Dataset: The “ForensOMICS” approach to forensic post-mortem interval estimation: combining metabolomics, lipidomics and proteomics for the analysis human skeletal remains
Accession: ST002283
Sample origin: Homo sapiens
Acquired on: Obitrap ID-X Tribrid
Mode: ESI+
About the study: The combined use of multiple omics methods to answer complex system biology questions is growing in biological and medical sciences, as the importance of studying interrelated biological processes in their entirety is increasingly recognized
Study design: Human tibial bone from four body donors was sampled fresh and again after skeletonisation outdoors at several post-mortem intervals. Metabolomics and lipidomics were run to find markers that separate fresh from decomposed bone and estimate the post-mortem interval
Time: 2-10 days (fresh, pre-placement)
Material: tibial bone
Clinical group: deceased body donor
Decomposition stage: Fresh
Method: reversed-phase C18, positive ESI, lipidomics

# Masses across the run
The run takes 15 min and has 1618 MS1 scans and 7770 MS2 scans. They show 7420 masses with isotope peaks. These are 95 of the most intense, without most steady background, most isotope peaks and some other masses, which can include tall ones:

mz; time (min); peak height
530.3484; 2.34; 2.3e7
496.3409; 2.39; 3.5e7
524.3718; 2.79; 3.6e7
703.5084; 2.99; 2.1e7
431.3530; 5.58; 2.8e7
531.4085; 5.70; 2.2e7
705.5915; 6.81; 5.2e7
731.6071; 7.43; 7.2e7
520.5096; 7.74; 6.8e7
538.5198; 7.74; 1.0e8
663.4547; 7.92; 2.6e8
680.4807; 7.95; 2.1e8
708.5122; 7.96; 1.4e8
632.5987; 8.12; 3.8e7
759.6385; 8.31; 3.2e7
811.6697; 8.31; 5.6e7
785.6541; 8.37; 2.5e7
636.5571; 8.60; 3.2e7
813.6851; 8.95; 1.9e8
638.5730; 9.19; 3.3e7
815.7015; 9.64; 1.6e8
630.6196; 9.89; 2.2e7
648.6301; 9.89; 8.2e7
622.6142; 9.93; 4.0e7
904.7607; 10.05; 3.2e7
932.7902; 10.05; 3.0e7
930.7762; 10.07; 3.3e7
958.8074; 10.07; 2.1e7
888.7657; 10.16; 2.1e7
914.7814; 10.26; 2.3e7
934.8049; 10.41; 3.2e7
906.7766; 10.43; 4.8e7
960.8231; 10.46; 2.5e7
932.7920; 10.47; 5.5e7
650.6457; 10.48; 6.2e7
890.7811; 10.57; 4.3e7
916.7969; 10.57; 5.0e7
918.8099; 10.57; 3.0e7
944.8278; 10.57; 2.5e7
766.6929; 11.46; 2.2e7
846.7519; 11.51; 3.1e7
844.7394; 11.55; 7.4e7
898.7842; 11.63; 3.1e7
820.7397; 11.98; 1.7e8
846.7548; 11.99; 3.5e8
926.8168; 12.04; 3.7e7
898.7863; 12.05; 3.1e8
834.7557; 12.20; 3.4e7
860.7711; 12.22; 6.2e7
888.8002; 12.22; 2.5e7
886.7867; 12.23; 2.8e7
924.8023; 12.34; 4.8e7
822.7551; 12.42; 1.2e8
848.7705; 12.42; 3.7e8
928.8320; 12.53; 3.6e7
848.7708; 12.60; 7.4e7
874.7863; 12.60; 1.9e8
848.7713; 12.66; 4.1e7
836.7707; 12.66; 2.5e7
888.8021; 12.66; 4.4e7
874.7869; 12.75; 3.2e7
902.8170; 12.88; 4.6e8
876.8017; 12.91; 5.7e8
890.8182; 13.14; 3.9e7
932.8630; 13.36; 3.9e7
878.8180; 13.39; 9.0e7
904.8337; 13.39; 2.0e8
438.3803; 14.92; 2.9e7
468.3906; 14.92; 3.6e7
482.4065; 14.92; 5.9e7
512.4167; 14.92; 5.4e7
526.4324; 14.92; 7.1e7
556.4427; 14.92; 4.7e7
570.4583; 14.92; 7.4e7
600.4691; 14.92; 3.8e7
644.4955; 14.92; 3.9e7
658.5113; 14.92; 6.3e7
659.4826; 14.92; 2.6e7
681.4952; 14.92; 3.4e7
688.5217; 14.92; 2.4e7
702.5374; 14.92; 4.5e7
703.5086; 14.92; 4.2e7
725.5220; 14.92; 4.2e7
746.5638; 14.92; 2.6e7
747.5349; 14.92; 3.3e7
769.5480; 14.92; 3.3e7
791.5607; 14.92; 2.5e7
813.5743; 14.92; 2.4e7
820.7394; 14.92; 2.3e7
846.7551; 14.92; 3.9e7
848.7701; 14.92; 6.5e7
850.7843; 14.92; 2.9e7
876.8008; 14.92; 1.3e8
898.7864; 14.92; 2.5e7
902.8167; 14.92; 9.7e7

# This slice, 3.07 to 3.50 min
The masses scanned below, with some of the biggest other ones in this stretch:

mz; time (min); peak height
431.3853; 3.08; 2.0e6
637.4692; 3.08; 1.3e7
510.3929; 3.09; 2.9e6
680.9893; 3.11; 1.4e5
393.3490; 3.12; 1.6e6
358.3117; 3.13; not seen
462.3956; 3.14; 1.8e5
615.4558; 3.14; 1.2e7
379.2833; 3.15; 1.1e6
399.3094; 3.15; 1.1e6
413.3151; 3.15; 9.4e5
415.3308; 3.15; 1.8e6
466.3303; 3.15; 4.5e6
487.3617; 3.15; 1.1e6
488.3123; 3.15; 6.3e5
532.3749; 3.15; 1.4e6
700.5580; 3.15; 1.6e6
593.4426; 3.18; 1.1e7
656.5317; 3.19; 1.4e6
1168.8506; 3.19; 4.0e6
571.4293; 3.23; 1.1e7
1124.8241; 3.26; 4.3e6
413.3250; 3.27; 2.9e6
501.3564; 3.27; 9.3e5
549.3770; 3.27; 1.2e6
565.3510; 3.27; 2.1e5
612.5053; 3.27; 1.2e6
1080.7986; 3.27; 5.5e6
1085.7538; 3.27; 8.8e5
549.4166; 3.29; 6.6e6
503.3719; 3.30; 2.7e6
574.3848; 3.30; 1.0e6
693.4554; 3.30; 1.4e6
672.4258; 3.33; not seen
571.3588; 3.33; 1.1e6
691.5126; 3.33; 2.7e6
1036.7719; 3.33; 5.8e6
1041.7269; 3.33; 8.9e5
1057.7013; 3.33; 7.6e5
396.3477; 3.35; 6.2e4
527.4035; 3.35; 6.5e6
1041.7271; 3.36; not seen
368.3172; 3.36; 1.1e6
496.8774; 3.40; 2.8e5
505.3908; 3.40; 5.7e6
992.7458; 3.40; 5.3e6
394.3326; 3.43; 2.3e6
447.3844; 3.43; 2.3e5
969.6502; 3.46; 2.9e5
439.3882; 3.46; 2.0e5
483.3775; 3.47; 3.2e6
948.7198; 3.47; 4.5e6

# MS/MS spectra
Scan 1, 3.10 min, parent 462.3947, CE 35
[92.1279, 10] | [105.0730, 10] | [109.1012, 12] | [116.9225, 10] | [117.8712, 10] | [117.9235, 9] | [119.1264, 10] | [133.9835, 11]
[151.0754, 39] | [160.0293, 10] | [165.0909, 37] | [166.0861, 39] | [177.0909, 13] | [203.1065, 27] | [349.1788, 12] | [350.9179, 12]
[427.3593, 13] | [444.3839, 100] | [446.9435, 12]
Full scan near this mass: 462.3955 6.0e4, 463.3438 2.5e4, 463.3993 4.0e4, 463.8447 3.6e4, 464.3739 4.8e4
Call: Ion formula C29H52NO3+; adduct and structure open.
Annotated peaks:
m/z 444.3839 C29H50NO2+ (H2O lost)
m/z 203.1065 C13H15O2+
m/z 177.0909 C11H13O2+
m/z 166.0861 C9H12NO2+
m/z 165.0909 C10H13O2+
m/z 151.0754 C9H11O2+
m/z 109.1012 C8H13+

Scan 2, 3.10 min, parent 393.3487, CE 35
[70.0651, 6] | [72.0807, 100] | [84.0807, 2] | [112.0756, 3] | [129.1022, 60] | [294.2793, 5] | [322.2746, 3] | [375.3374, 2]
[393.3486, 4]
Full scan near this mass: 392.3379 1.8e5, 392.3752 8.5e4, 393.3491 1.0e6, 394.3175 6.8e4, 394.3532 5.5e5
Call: Formula C24H44N2O2 ([M+H]+), rings plus double bonds: 4. No structure assigned.
Annotated peaks:
m/z 393.3486 C24H45N2O2+ precursor
m/z 294.2793 C19H36NO+ (C5H9NO lost)
m/z 129.1022 C6H13N2O+
m/z 72.0807 C4H10N+
m/z 70.0651 C4H8N+

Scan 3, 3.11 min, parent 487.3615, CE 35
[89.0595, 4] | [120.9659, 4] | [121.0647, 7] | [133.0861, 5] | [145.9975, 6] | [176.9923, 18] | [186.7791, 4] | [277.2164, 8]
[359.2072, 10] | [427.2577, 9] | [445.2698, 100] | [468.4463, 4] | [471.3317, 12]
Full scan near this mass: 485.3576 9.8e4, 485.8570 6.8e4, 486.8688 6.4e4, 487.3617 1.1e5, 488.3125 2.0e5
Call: By mass alone: 121.0647 C8H9O+.

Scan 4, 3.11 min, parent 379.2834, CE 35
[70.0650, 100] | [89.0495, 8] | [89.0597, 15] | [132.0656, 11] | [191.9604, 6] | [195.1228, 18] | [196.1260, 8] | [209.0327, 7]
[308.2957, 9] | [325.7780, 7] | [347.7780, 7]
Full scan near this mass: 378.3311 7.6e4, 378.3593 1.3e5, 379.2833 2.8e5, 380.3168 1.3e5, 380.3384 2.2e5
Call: By mass alone: 132.0656 C5H10NO3+, 89.0597 C4H9O2+, 70.0650 C4H8N+. Often a marker: 89.0597 (polyethylene glycol unit), 70.0650 (proline immonium); isomers are possible.

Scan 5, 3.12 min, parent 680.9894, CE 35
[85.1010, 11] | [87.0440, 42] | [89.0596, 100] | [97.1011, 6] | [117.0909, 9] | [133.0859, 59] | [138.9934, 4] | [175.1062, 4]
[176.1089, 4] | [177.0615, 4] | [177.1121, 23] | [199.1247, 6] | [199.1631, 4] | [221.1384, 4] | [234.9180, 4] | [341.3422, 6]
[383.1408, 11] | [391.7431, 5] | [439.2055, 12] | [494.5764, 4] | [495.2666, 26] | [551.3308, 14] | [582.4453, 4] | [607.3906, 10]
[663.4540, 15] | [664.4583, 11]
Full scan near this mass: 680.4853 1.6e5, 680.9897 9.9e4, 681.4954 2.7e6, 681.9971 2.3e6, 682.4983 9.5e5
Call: By mass alone: 117.0909 C6H13O2+, 97.1011 C7H13+, 89.0596 C4H9O2+, 87.0440 C4H7O2+, 85.1010 C6H13+. Often a marker: 89.0596 (polyethylene glycol unit); isomers are possible. The spectrum may be mixed.

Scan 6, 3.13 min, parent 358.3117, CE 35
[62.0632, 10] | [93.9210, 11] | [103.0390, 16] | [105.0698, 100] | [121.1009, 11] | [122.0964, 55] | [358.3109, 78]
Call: Likely formula C24H39NO ([M+H]+, ion C24H40NO+).
Annotated peaks:
m/z 358.3109 C24H40NO+ precursor
m/z 122.0964 C8H12N+
m/z 121.1009 C9H13+
m/z 105.0698 C8H9+

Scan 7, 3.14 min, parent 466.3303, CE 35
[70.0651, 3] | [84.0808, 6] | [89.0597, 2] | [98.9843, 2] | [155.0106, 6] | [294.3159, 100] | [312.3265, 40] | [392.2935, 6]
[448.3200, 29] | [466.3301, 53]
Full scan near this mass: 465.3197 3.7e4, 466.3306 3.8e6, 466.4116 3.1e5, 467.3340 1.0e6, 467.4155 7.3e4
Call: Likely formula C23H48NO6P ([M+H]+, ion C23H49NO6P+). Class: Glycerophospholipids.
Annotated peaks:
m/z 466.3301 C23H49NO6P+ precursor
m/z 448.3200 C23H47NO5P+ (H2O lost)
m/z 392.2935 C20H43NO4P+ (C3H6O2 lost)
m/z 312.3265 C20H42NO+
m/z 294.3159 C20H40N+
m/z 155.0106 C3H8O5P+
m/z 84.0808 C5H10N+

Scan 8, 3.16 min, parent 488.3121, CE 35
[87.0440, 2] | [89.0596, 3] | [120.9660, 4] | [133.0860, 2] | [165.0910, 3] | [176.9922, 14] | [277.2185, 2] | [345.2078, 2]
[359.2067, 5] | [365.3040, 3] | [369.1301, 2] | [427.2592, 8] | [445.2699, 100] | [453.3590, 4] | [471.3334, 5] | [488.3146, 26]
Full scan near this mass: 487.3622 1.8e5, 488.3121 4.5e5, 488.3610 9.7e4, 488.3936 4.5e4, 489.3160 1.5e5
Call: Comes out with scan 7, and together they fit one molecule, C23H48NO6P, as [M+H]+ there and [M+Na]+ here. A weak lead: LPE O-18:1, C23H48NO6P, [M+Na]+.
Annotated peaks:
m/z 488.3146 C23H48NNaO6P+ precursor
m/z 445.2699 C21H43NaO6P+ (C2H5N lost)
m/z 427.2592 C21H41NaO5P+ (C2H7NO lost)
m/z 176.9922 C3H7NaO5P+

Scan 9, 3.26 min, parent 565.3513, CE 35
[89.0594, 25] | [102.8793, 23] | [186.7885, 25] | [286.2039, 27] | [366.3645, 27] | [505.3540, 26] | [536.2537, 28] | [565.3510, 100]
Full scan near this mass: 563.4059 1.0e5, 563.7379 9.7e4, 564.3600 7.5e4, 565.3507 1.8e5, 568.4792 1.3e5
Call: Ion formula C30H54KO7+; adduct and structure open. This ion alone may not settle the call.

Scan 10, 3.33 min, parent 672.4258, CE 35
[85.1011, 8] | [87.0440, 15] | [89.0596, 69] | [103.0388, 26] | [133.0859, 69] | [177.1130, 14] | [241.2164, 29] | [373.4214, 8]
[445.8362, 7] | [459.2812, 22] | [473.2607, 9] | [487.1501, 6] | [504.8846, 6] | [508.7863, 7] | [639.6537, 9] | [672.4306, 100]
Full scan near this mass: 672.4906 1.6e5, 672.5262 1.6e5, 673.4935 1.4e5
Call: By mass alone: 103.0388 C4H7O3+, 89.0596 C4H9O2+, 87.0440 C4H7O2+, 85.1011 C6H13+. Often a marker: 89.0596 (polyethylene glycol unit); isomers are possible.

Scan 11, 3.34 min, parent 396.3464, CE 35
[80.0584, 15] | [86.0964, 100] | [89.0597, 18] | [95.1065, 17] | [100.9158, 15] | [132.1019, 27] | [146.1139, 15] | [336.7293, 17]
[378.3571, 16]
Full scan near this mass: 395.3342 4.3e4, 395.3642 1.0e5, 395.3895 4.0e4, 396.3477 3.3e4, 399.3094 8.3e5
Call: Ion formula C24H46NO3+; adduct and structure open. Class: Carboxylic acids and derivatives. This scan alone may not settle the call.
Annotated peaks:
m/z 132.1019 C6H14NO2+
m/z 86.0964 C5H12N+

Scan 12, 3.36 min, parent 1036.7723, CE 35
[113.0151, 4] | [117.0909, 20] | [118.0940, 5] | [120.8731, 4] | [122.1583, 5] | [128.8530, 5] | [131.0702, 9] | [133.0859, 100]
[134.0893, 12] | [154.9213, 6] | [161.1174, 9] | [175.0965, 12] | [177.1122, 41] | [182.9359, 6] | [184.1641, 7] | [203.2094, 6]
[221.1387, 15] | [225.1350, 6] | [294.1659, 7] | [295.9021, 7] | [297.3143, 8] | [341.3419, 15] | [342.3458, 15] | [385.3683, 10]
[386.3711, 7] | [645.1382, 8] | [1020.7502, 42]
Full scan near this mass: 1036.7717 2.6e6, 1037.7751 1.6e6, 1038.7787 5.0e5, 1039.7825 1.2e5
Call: Tentatively CCCCCCCCCCCCCCCCCCOCCOCCOCCOCCOCCOCCOCCOCCOCCOCCOCCOCCOCCOCCOCCOCCOCCO or a related isomer (C52H106O18, [M+NH4]+).
Annotated peaks:
m/z 385.3683 C24H49O3+
m/z 341.3419 C22H45O2+
m/z 297.3143 C20H41O+
m/z 221.1387 C10H21O5+
m/z 177.1122 C8H17O4+
m/z 175.0965 C8H15O4+
m/z 161.1174 C8H17O3+
m/z 131.0702 C6H11O3+
m/z 117.0909 C6H13O2+
Candidates for C52H106O18 [M+NH4]+, with the chance of each:
CCCCCCCCCCCCCCCCCCOCCOCCOCCOCCOCCOCCOCCOCCOCCOCCOCCOCCOCCOCCOCCOCCOCCO, p=0.26
other, p=0.74

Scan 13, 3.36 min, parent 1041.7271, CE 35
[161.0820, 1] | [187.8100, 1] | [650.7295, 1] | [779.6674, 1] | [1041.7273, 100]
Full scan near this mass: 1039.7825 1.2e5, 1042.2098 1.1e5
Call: Best ion formula, uncertain: C52H106NaO18+. This ion alone may not settle the call.

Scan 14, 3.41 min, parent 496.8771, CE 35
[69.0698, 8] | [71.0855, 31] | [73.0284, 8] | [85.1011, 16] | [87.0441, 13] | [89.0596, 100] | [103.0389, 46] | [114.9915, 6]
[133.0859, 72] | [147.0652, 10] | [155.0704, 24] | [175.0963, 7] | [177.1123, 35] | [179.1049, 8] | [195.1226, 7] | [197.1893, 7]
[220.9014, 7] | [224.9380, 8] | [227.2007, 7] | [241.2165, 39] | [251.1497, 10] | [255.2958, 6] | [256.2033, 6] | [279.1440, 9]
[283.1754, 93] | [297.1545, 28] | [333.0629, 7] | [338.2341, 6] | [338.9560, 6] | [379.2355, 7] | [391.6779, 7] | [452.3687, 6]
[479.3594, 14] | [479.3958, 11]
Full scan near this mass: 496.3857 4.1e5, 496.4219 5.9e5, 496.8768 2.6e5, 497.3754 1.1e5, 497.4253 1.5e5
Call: By mass alone: 155.0704 C8H11O3+, 147.0652 C6H11O4+, 103.0389 C4H7O3+, 89.0596 C4H9O2+, 87.0441 C4H7O2+, 85.1011 C6H13+, 73.0284 C3H5O2+, 71.0855 C5H11+, 69.0698 C5H9+. Often a marker: 89.0596 (polyethylene glycol unit); isomers are possible. The spectrum may be mixed.

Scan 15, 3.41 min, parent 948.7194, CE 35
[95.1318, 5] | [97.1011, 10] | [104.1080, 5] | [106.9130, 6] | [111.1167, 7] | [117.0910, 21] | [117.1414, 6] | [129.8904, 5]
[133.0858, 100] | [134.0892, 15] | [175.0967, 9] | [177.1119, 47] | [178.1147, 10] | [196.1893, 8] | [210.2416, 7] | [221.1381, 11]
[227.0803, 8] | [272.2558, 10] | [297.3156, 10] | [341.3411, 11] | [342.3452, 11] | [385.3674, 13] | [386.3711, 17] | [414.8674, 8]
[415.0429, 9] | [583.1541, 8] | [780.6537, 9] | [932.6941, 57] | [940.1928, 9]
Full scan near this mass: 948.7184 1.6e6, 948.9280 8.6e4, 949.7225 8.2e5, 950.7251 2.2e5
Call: Tentatively CCCCCCCCCCCCCCCCCCOCCOCCOCCOCCOCCOCCOCCOCCOCCOCCOCCOCCOCCOCCOCCO or a related isomer (C48H98O16, [M+NH4]+).
Annotated peaks:
m/z 780.6537 C43H90NO10+
m/z 385.3674 C24H49O3+
m/z 341.3411 C22H45O2+
m/z 297.3156 C20H41O+
m/z 221.1381 C10H21O5+
m/z 177.1119 C8H17O4+
m/z 175.0967 C8H15O4+
m/z 117.0910 C6H13O2+
m/z 111.1167 C8H15+
m/z 97.1011 C7H13+
Candidates for C48H98O16 [M+NH4]+, with the chance of each:
CCCCCCCCCCCCCCCCCCOCCOCCOCCOCCOCCOCCOCCOCCOCCOCCOCCOCCOCCOCCOCCO, p=0.41
other, p=0.59

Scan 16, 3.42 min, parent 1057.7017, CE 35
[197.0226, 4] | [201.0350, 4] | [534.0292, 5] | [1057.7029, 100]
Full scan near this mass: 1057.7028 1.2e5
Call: Appears at about the same time as scan 12, and the two masses fit one molecule, C52H106O18, as [M+NH4]+ there and [M+K]+ here. The ion is then C52H106KO18+.

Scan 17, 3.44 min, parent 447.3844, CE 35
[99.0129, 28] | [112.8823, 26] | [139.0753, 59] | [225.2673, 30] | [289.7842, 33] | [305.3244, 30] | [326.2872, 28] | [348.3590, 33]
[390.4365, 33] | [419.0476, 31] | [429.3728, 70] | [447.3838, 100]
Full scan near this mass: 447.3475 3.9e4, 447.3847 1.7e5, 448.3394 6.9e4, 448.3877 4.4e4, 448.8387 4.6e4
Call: Best ion formula, uncertain: C29H51O3+.

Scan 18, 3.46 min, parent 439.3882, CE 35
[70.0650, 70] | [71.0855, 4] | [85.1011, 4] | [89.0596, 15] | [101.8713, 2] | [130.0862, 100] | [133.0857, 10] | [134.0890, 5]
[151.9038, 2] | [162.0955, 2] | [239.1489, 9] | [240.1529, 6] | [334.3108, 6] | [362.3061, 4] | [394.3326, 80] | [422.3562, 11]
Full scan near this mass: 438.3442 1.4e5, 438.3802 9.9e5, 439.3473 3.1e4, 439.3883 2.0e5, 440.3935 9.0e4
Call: By mass alone: 130.0862 C6H12NO2+, 89.0596 C4H9O2+, 70.0650 C4H8N+. Often a marker: 70.0650 (proline immonium); isomers are possible.

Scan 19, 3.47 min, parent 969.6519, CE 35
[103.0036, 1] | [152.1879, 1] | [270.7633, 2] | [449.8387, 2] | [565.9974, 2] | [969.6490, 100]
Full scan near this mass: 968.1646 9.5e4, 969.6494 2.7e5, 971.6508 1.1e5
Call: Comes out with scan 15, and the two masses fit one molecule, C48H98O16, as [M+NH4]+ there and [M+K]+ here. That would make the ion C48H98KO16+.

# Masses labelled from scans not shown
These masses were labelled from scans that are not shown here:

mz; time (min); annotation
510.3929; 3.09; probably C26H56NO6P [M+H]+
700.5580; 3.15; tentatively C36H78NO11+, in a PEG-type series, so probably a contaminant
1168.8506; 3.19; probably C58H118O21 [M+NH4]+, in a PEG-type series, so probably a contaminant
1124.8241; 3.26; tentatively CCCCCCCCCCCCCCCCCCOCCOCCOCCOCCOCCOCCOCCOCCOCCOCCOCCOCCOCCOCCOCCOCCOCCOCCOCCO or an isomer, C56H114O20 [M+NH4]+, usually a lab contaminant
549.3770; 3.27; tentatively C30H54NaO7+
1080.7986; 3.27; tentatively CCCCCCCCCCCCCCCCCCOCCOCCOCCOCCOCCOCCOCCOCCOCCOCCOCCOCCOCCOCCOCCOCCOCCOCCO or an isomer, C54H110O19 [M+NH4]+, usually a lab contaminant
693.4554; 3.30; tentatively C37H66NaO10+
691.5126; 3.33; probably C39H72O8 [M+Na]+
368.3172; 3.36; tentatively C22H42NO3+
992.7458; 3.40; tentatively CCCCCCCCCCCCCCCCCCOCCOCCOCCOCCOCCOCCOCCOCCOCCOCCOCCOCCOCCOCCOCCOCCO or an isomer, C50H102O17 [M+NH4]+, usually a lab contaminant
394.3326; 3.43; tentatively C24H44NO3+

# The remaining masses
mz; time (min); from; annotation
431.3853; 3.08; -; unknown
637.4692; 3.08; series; likely a PEG-type polymer or detergent, in a series 44.026 Da apart in neutral mass
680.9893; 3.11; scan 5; unknown
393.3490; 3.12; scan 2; probably C24H44N2O2 [M+H]+
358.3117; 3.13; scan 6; probably C24H39NO [M+H]+ (not in the survey scan, so doubtful)
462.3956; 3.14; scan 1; C29H52NO3+
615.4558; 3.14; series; likely a PEG-type polymer or detergent, in a series 44.026 Da apart in neutral mass
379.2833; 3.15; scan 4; unknown
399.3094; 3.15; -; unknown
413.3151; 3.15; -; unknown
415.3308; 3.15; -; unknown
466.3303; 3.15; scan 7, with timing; probably [M+H]+ of the molecule that gives 488.3123 (tentatively LPE O-18:1)
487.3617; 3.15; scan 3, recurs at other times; unknown (perhaps background, or a peak's tail)
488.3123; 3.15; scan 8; tentatively LPE O-18:1, C23H48NO6P [M+Na]+
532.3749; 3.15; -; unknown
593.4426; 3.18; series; likely a PEG-type polymer or detergent, in a series 44.026 Da apart in neutral mass
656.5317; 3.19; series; likely a PEG-type polymer or detergent, in a series 44.026 Da apart in neutral mass
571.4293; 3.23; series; likely a PEG-type polymer or detergent, in a series 44.026 Da apart in neutral mass
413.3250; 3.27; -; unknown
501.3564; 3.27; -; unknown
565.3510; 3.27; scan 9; probably C30H54KO7+
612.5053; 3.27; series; likely a PEG-type polymer or detergent, in a series 44.026 Da apart in neutral mass
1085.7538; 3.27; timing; probably [M+Na]+ of the molecule that gives 1080.7986 (C54H110O19), usually a lab contaminant
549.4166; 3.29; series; likely a PEG-type polymer or detergent, in a series 44.026 Da apart in neutral mass
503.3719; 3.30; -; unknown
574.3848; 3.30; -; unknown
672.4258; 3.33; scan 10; unknown
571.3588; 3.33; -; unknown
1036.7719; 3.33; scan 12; tentatively CCCCCCCCCCCCCCCCCCOCCOCCOCCOCCOCCOCCOCCOCCOCCOCCOCCOCCOCCOCCOCCOCCOCCO or an isomer, C52H106O18 [M+NH4]+, usually a lab contaminant
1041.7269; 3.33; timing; probably [M+Na]+ of the molecule that gives 1036.7719 (C52H106O18), usually a lab contaminant
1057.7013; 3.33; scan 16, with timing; probably [M+K]+ of the molecule that gives 1036.7719 (C52H106O18), usually a lab contaminant
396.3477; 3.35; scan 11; probably C24H46NO3+
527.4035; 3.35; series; likely a PEG-type polymer or detergent, in a series 44.026 Da apart in neutral mass
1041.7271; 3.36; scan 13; tentatively C52H106NaO18+ (not in the survey scan, so doubtful)
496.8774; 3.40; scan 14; unknown
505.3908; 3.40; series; likely a PEG-type polymer or detergent, in a series 44.026 Da apart in neutral mass
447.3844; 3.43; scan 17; tentatively C29H51O3+
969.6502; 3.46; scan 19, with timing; probably [M+K]+ of the molecule that gives 948.7198 (C48H98O16), usually a lab contaminant
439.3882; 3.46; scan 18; unknown
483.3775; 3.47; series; likely a PEG-type polymer or detergent, in a series 44.026 Da apart in neutral mass
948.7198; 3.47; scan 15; tentatively CCCCCCCCCCCCCCCCCCOCCOCCOCCOCCOCCOCCOCCOCCOCCOCCOCCOCCOCCOCCOCCO or an isomer, C48H98O16 [M+NH4]+, usually a lab contaminant

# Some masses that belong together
- At 3.15 min, 2 masses probably come from one molecule, tentatively LPE O-18:1 (C23H48NO6P): 488.3123 [M+Na]+ and 466.3303 [M+H]+.
- At 3.27 min, 2 masses probably come from one molecule, tentatively CCCCCCCCCCCCCCCCCCOCCOCCOCCOCCOCCOCCOCCOCCOCCOCCOCCOCCOCCOCCOCCOCCOCCOCCO or an isomer (C54H110O19), usually a lab contaminant: 1080.7986 [M+NH4]+ and 1085.7538 [M+Na]+.
- At 3.33 min, 3 masses probably come from one molecule, tentatively CCCCCCCCCCCCCCCCCCOCCOCCOCCOCCOCCOCCOCCOCCOCCOCCOCCOCCOCCOCCOCCOCCOCCO or an isomer (C52H106O18), usually a lab contaminant: 1036.7719 [M+NH4]+, 1041.7269 [M+Na]+ and 1057.7013 [M+K]+.
- At 3.47 min, 2 masses probably come from one molecule, tentatively CCCCCCCCCCCCCCCCCCOCCOCCOCCOCCOCCOCCOCCOCCOCCOCCOCCOCCOCCOCCOCCO or an isomer (C48H98O16), usually a lab contaminant: 948.7198 [M+NH4]+ and 969.6502 [M+K]+.